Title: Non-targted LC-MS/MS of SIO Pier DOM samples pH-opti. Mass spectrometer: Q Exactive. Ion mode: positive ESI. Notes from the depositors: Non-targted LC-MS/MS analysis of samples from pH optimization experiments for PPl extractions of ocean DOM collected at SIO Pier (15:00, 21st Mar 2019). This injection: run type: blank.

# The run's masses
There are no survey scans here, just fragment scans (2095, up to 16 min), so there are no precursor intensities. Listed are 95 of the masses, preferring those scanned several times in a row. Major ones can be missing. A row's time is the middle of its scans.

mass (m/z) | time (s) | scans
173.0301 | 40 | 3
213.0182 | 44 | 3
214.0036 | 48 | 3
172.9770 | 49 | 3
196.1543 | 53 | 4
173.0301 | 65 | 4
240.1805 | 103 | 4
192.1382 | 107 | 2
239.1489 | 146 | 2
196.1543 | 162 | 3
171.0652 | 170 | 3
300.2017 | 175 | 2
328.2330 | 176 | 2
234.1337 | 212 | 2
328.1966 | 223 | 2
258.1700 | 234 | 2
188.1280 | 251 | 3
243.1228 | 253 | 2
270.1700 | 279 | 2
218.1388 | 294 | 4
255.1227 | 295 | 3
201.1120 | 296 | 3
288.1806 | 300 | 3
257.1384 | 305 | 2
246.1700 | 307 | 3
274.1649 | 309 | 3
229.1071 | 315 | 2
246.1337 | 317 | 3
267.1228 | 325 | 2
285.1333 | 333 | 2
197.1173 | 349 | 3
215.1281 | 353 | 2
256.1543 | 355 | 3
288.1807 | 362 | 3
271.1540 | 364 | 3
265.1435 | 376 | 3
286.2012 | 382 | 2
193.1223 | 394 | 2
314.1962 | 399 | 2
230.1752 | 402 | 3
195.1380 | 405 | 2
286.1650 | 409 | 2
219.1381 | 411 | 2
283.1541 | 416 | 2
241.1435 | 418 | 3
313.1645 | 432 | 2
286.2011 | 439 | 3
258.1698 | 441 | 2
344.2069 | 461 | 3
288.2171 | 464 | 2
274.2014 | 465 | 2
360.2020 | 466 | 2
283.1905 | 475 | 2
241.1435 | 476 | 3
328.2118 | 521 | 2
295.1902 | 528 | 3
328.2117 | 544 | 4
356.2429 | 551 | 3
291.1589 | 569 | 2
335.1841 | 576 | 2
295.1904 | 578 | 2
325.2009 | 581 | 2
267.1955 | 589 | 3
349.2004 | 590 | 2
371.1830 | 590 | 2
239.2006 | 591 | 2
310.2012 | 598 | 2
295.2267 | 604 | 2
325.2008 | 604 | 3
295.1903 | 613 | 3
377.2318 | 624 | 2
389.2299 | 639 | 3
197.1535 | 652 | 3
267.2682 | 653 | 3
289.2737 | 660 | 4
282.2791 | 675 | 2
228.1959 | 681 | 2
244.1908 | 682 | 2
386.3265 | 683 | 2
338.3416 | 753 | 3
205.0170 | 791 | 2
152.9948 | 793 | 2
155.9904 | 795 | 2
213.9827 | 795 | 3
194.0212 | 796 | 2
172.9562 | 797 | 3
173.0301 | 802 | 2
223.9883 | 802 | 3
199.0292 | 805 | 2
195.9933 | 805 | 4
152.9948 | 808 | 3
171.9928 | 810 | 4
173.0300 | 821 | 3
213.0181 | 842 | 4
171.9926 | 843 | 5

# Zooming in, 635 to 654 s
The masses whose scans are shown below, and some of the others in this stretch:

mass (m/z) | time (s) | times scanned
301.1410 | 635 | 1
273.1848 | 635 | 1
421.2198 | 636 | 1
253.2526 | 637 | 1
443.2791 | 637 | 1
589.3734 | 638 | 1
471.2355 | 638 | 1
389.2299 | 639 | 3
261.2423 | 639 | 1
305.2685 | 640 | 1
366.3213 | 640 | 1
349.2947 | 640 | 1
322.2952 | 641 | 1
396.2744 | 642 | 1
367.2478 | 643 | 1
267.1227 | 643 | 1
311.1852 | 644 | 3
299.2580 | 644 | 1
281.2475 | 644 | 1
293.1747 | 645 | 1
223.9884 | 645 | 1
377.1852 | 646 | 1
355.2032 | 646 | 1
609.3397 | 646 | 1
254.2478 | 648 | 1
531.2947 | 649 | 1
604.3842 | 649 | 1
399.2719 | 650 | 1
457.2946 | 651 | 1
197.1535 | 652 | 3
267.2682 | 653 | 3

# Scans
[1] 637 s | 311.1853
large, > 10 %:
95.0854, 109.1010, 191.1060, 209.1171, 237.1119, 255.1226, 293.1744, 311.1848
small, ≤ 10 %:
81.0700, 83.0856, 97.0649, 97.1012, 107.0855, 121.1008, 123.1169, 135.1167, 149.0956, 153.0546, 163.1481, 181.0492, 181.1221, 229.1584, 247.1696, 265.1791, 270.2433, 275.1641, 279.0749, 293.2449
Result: The ion is C17H27O5+.
Peaks: 311.1848 C17H27O5+ (precursor); 293.1744 C17H25O4+ (H2O lost); 275.1641 C17H23O3+ (2 H2O lost); 265.1791 C16H25O3+ (CH2O2 lost); 255.1226 C13H19O5+ (C4H8 lost); 247.1696 C16H23O2+ (CH2O2 + H2O lost); 237.1119 C13H17O4+ (C4H10O lost); 229.1584 C16H21O+; 209.1171 C12H17O3+; 191.1060 C12H15O2+; 181.1221 C11H17O2+; 181.0492 C9H9O4+; 163.1481 C12H19+; 153.0546 C8H9O3+; 149.0956 C10H13O+; 135.1167 C10H15+; 123.1169 C9H15+; 121.1008 C9H13+; 109.1010 C8H13+; 107.0855 C8H11+; 97.1012 C7H13+; 95.0854 C7H11+; 83.0856 C6H11+; 81.0700 C6H9+

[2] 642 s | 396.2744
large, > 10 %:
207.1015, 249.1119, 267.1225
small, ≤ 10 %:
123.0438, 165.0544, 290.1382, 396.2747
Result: Tentative composition C22H38NO5+. Much of the strong signal is not assigned to this ion.

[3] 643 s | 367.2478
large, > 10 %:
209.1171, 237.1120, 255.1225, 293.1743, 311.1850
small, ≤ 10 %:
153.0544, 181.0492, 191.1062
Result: Tentative composition C21H35O5+.
Peaks: 311.1850 C17H27O5+ (C4H8 lost); 293.1743 C17H25O4+ (C4H10O lost); 255.1225 C13H19O5+; 237.1120 C13H17O4+; 209.1171 C12H17O3+; 181.0492 C9H9O4+; 153.0544 C8H9O3+

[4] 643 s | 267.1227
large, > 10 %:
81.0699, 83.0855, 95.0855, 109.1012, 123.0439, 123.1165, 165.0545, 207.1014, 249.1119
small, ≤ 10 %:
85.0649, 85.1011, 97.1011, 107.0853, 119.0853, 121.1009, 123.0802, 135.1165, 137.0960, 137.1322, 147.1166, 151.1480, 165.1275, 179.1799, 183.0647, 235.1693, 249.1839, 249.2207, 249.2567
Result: The ion is C14H19O5+.
Peaks: 249.1119 C14H17O4+ (H2O lost); 207.1014 C12H15O3+ (C2H4O2 lost); 165.0545 C9H9O3+; 151.1480 C11H19+; 137.1322 C10H17+; 123.1165 C9H15+; 123.0439 C7H7O2+; 121.1009 C9H13+; 109.1012 C8H13+; 107.0853 C8H11+; 97.1011 C7H13+; 95.0855 C7H11+; 83.0855 C6H11+; 81.0699 C6H9+

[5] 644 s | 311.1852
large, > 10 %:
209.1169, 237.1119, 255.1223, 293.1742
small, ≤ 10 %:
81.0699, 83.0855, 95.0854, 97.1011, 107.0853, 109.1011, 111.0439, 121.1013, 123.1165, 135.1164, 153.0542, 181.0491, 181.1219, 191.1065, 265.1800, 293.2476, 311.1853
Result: Tentative composition C17H27O5+.
Peaks: 311.1853 C17H27O5+ (precursor); 293.1742 C17H25O4+ (H2O lost); 255.1223 C13H19O5+ (C4H8 lost); 237.1119 C13H17O4+ (C4H10O lost); 209.1169 C12H17O3+; 191.1065 C12H15O2+; 181.0491 C9H9O4+; 153.0542 C8H9O3+; 95.0854 C7H11+

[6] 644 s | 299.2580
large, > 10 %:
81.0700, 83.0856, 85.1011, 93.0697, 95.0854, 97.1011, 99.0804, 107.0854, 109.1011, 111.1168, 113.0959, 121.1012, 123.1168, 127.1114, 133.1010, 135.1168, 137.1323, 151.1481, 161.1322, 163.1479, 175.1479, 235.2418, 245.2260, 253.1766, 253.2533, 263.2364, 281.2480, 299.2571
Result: The ion is C18H35O3+.
Peaks: 299.2571 C18H35O3+ (precursor); 281.2480 C18H33O2+ (H2O lost); 263.2364 C18H31O+ (2 H2O lost); 253.2533 C17H33O+ (CH2O2 lost); 245.2260 C18H29+ (3 H2O lost); 235.2418 C17H31+ (CH2O2 + H2O lost); 163.1479 C12H19+; 161.1322 C12H17+; 151.1481 C11H19+; 137.1323 C10H17+; 135.1168 C10H15+; 133.1010 C10H13+; 127.1114 C8H15O+; 123.1168 C9H15+; 121.1012 C9H13+; 113.0959 C7H13O+; 111.1168 C8H15+; 109.1011 C8H13+; 107.0854 C8H11+; 99.0804 C6H11O+; 97.1011 C7H13+; 95.0854 C7H11+; 93.0697 C7H9+; 85.1011 C6H13+; 83.0856 C6H11+; 81.0700 C6H9+

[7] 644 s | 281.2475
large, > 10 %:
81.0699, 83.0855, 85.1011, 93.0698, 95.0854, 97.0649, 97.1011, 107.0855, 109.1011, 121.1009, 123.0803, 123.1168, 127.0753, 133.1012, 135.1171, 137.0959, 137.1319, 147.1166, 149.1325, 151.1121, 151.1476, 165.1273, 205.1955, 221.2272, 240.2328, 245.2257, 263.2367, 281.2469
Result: The ion is C18H33O2+. Class: Fatty Acyls.
Peaks: 281.2469 C18H33O2+ (precursor); 263.2367 C18H31O+ (H2O lost); 245.2257 C18H29+ (2 H2O lost); 221.2272 C16H29+ (C2H4O2 lost); 205.1955 C15H25+ (C3H8O2 lost); 165.1273 C11H17O+; 151.1476 C11H19+; 151.1121 C10H15O+; 149.1325 C11H17+; 147.1166 C11H15+; 137.1319 C10H17+; 137.0959 C9H13O+; 135.1171 C10H15+; 133.1012 C10H13+; 127.0753 C7H11O2+; 123.1168 C9H15+; 121.1009 C9H13+; 109.1011 C8H13+; 107.0855 C8H11+; 97.1011 C7H13+; 97.0649 C6H9O+; 95.0854 C7H11+; 93.0698 C7H9+; 85.1011 C6H13+; 83.0855 C6H11+; 81.0699 C6H9+

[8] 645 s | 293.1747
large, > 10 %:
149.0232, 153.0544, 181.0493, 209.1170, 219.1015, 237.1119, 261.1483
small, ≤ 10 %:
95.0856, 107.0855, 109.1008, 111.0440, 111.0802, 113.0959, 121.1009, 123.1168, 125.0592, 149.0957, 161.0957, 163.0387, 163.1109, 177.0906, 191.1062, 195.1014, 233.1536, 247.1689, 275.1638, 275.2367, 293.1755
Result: The ion is C17H25O4+.
Peaks: 293.1755 C17H25O4+ (precursor); 275.1638 C17H23O3+ (H2O lost); 261.1483 C16H21O3+ (CH4O lost); 237.1119 C13H17O4+ (C4H8 lost); 219.1015 C13H15O3+ (C4H10O lost); 209.1170 C12H17O3+ (C5H8O lost); 195.1014 C11H15O3+ (C6H10O lost); 191.1062 C12H15O2+; 181.0493 C9H9O4+; 177.0906 C11H13O2+; 163.1109 C11H15O+; 163.0387 C9H7O3+; 153.0544 C8H9O3+; 149.0957 C10H13O+; 149.0232 C8H5O3+; 111.0440 C6H7O2+; 109.1008 C8H13+; 95.0856 C7H11+

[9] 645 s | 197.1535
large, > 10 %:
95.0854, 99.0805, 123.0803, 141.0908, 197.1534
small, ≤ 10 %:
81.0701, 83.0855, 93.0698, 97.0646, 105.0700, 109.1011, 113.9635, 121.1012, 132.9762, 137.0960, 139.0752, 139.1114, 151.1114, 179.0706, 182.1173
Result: The ion is C12H21O2+.
Peaks: 197.1534 C12H21O2+ (precursor); 141.0908 C8H13O2+ (C4H8 lost); 139.0752 C8H11O2+ (C4H10 lost); 137.0960 C9H13O+ (C3H8O lost); 109.1011 C8H13+ (C4H8O2 lost); 99.0805 C6H11O+ (C6H10O lost); 97.0646 C6H9O+; 95.0854 C7H11+; 81.0701 C6H9+

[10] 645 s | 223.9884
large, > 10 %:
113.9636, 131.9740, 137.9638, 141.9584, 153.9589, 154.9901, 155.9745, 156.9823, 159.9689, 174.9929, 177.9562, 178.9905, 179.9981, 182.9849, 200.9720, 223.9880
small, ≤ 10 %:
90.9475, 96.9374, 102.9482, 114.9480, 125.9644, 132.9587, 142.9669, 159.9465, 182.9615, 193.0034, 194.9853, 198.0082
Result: Reads as inorganic or metal-containing ion.

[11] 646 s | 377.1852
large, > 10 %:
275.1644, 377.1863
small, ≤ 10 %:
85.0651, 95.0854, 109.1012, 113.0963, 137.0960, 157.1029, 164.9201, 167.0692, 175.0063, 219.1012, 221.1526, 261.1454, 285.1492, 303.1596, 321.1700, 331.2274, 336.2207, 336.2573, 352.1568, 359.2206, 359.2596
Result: The ion is C19H31NaO4P+. This ion alone may not settle the call.

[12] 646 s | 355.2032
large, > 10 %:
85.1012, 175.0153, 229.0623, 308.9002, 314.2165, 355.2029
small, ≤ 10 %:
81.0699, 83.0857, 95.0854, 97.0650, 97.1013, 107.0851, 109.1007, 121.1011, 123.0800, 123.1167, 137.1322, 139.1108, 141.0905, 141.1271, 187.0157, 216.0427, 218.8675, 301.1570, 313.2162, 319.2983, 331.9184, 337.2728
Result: C19H32O4P+; most likely C19H31O4P as [M+H]+. No structure assigned.
Peaks: 355.2029 C19H32O4P+ (precursor); 301.1570 C15H26O4P+ (C4H6 lost); 229.0623 C10H14O4P+; 187.0157 C7H8O4P+; 175.0153 C6H8O4P+; 141.1271 C9H17O+; 137.1322 C10H17+; 123.1167 C9H15+; 109.1007 C8H13+; 95.0854 C7H11+; 85.1012 C6H13+; 83.0857 C6H11+; 81.0699 C6H9+

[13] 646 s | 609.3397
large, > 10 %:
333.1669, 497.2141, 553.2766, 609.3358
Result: Tentative composition C34H50NaO8+.
Peaks: 609.3358 C34H50NaO8+ (precursor); 553.2766 C30H42NaO8+ (C4H8 lost); 497.2141 C26H34NaO8+; 333.1669 C17H26NaO5+

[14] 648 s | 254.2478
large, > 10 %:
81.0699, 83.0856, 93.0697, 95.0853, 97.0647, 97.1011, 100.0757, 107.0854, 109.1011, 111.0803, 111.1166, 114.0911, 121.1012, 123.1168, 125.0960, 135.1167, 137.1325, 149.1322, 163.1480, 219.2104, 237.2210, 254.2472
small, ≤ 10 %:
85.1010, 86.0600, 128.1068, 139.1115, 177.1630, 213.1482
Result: C16H32NO+; most likely C16H31NO as [M+H]+. No structure assigned. Class: Fatty Acyls.
Peaks: 254.2472 C16H32NO+ (precursor); 237.2210 C16H29O+ (NH3 lost); 219.2104 C16H27+ (H2O + NH3 lost); 177.1630 C13H21+; 139.1115 C9H15O+; 137.1325 C10H17+; 135.1167 C10H15+; 128.1068 C7H14NO+; 125.0960 C8H13O+; 123.1168 C9H15+; 121.1012 C9H13+; 114.0911 C6H12NO+; 111.1166 C8H15+; 111.0803 C7H11O+; 109.1011 C8H13+; 107.0854 C8H11+; 100.0757 C5H10NO+; 97.1011 C7H13+; 97.0647 C6H9O+; 95.0853 C7H11+; 93.0697 C7H9+; 86.0600 C4H8NO+; 85.1010 C6H13+; 83.0856 C6H11+; 81.0699 C6H9+

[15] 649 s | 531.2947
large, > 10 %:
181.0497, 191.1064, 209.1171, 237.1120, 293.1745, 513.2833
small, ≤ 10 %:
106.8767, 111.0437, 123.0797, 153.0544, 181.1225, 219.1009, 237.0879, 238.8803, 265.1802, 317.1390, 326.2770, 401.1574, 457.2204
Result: The ion is C30H43O8+.
Peaks: 513.2833 C30H41O7+ (H2O lost); 457.2204 C26H33O7+ (C4H10O lost); 317.1390 C18H21O5+; 293.1745 C17H25O4+; 265.1802 C16H25O3+; 237.1120 C13H17O4+; 219.1009 C13H15O3+; 209.1171 C12H17O3+; 191.1064 C12H15O2+; 181.1225 C11H17O2+; 181.0497 C9H9O4+; 153.0544 C8H9O3+; 111.0437 C6H7O2+

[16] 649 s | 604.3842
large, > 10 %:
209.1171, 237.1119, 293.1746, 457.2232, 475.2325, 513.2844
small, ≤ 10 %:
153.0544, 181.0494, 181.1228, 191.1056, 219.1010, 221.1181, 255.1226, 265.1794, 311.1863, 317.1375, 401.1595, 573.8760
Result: C34H54NO8+; most likely C34H50O8 as [M+NH4]+. No structure assigned.
Peaks: 475.2325 C26H35O8+; 317.1375 C18H21O5+; 293.1746 C17H25O4+; 237.1119 C13H17O4+; 209.1171 C12H17O3+; 181.0494 C9H9O4+

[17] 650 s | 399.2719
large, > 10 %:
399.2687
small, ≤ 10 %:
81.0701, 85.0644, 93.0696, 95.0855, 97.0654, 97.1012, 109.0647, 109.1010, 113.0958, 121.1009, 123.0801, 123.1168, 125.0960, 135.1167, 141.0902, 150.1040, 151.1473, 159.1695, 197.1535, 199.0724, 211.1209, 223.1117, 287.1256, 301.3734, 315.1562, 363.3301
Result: Small ions: 135.1167 C10H15+, 125.0960 C8H13O+, 123.1168 C9H15+, 121.1009 C9H13+, 113.0958 C7H13O+, 109.1010 C8H13+, 109.0647 C7H9O+, 97.1012 C7H13+, 95.0855 C7H11+, 93.0696 C7H9+, 85.0644 C5H9O+, 81.0701 C6H9+. No formula scored well. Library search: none.

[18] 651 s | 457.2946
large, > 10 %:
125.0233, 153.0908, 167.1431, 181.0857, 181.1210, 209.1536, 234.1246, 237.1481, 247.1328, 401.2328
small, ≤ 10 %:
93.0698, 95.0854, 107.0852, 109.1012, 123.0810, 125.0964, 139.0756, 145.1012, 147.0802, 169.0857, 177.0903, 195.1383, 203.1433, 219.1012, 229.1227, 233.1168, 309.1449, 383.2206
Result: The ion is C28H41O5+.
Peaks: 401.2328 C24H33O5+ (C4H8 lost); 383.2206 C24H31O4+ (C4H10O lost); 247.1328 C15H19O3+; 237.1481 C14H21O3+; 234.1246 C14H18O3+•; 233.1168 C14H17O3+; 209.1536 C13H21O2+; 203.1433 C14H19O+; 181.0857 C10H13O3+; 167.1431 C11H19O+; 153.0908 C9H13O2+; 125.0964 C8H13O+; 125.0233 C6H5O3+; 109.1012 C8H13+; 95.0854 C7H11+

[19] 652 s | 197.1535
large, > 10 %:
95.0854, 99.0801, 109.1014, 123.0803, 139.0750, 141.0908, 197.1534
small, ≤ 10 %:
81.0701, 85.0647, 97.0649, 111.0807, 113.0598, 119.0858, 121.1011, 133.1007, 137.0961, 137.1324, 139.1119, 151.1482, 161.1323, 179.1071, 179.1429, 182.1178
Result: The ion is C12H21O2+.
Peaks: 197.1534 C12H21O2+ (precursor); 141.0908 C8H13O2+ (C4H8 lost); 139.1119 C9H15O+ (C3H6O lost); 139.0750 C8H11O2+ (C4H10 lost); 137.0961 C9H13O+ (C3H8O lost); 121.1011 C9H13+ (C3H8O2 lost); 113.0598 C6H9O2+ (C6H12 lost); 109.1014 C8H13+ (C4H8O2 lost); 99.0801 C6H11O+ (C6H10O lost); 97.0649 C6H9O+; 95.0854 C7H11+; 81.0701 C6H9+

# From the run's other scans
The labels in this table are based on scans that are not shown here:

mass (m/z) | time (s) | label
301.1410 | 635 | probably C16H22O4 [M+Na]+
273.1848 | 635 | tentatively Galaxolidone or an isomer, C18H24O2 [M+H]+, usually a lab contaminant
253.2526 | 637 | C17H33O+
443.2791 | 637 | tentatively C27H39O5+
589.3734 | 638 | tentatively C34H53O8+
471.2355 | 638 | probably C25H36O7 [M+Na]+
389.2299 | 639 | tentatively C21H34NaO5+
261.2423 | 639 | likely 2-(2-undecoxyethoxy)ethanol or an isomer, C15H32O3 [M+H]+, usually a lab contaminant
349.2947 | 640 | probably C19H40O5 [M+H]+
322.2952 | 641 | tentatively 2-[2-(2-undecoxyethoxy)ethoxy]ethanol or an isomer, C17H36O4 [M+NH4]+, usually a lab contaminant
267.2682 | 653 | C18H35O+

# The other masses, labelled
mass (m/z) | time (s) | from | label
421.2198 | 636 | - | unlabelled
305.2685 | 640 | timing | probably [M+H]+ of the molecule that gives 322.2952 (tentatively 2-[2-(2-undecoxyethoxy)ethoxy]ethanol or an isomer), usually a lab contaminant
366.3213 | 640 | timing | probably [M+NH4]+ of the molecule that gives 349.2947 (C19H40O5)
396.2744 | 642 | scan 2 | tentatively C22H38NO5+ (the spectrum may be mixed)
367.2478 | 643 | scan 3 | tentatively C21H35O5+
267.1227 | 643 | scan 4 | C14H19O5+
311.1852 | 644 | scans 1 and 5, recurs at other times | C17H27O5+ (perhaps background, or a peak's tail)
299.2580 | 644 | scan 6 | C18H35O3+
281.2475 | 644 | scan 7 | C18H33O2+
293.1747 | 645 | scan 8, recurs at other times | C17H25O4+ (perhaps background, or a peak's tail)
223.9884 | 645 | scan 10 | probably an inorganic or metal-containing ion
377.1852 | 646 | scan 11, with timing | probably [M+Na]+ of the molecule that gives 355.2032 (C19H31O4P)
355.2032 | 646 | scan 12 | probably C19H31O4P [M+H]+
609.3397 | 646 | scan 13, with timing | probably [M+Na]+ of the molecule that gives 604.3842 (C34H50O8)
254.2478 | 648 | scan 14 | probably C16H31NO [M+H]+
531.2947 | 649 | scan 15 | C30H43O8+
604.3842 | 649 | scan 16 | probably C34H50O8 [M+NH4]+
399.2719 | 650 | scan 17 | unlabelled
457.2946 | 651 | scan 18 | C28H41O5+
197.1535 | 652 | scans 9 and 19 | C12H21O2+

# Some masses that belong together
- At 640 s, 2 masses probably come from one molecule, C19H40O5: 349.2947 [M+H]+ and 366.3213 [M+NH4]+.
- At 641 s, 2 masses probably come from one molecule, tentatively 2-[2-(2-undecoxyethoxy)ethoxy]ethanol or an isomer (C17H36O4), usually a lab contaminant: 322.2952 [M+NH4]+ and 305.2685 [M+H]+.
- At 646 s, 2 masses probably come from one molecule, C19H31O4P: 355.2032 [M+H]+ and 377.1852 [M+Na]+.
- At 649 s, 2 masses probably come from one molecule, C34H50O8: 604.3842 [M+NH4]+ and 609.3397 [M+Na]+.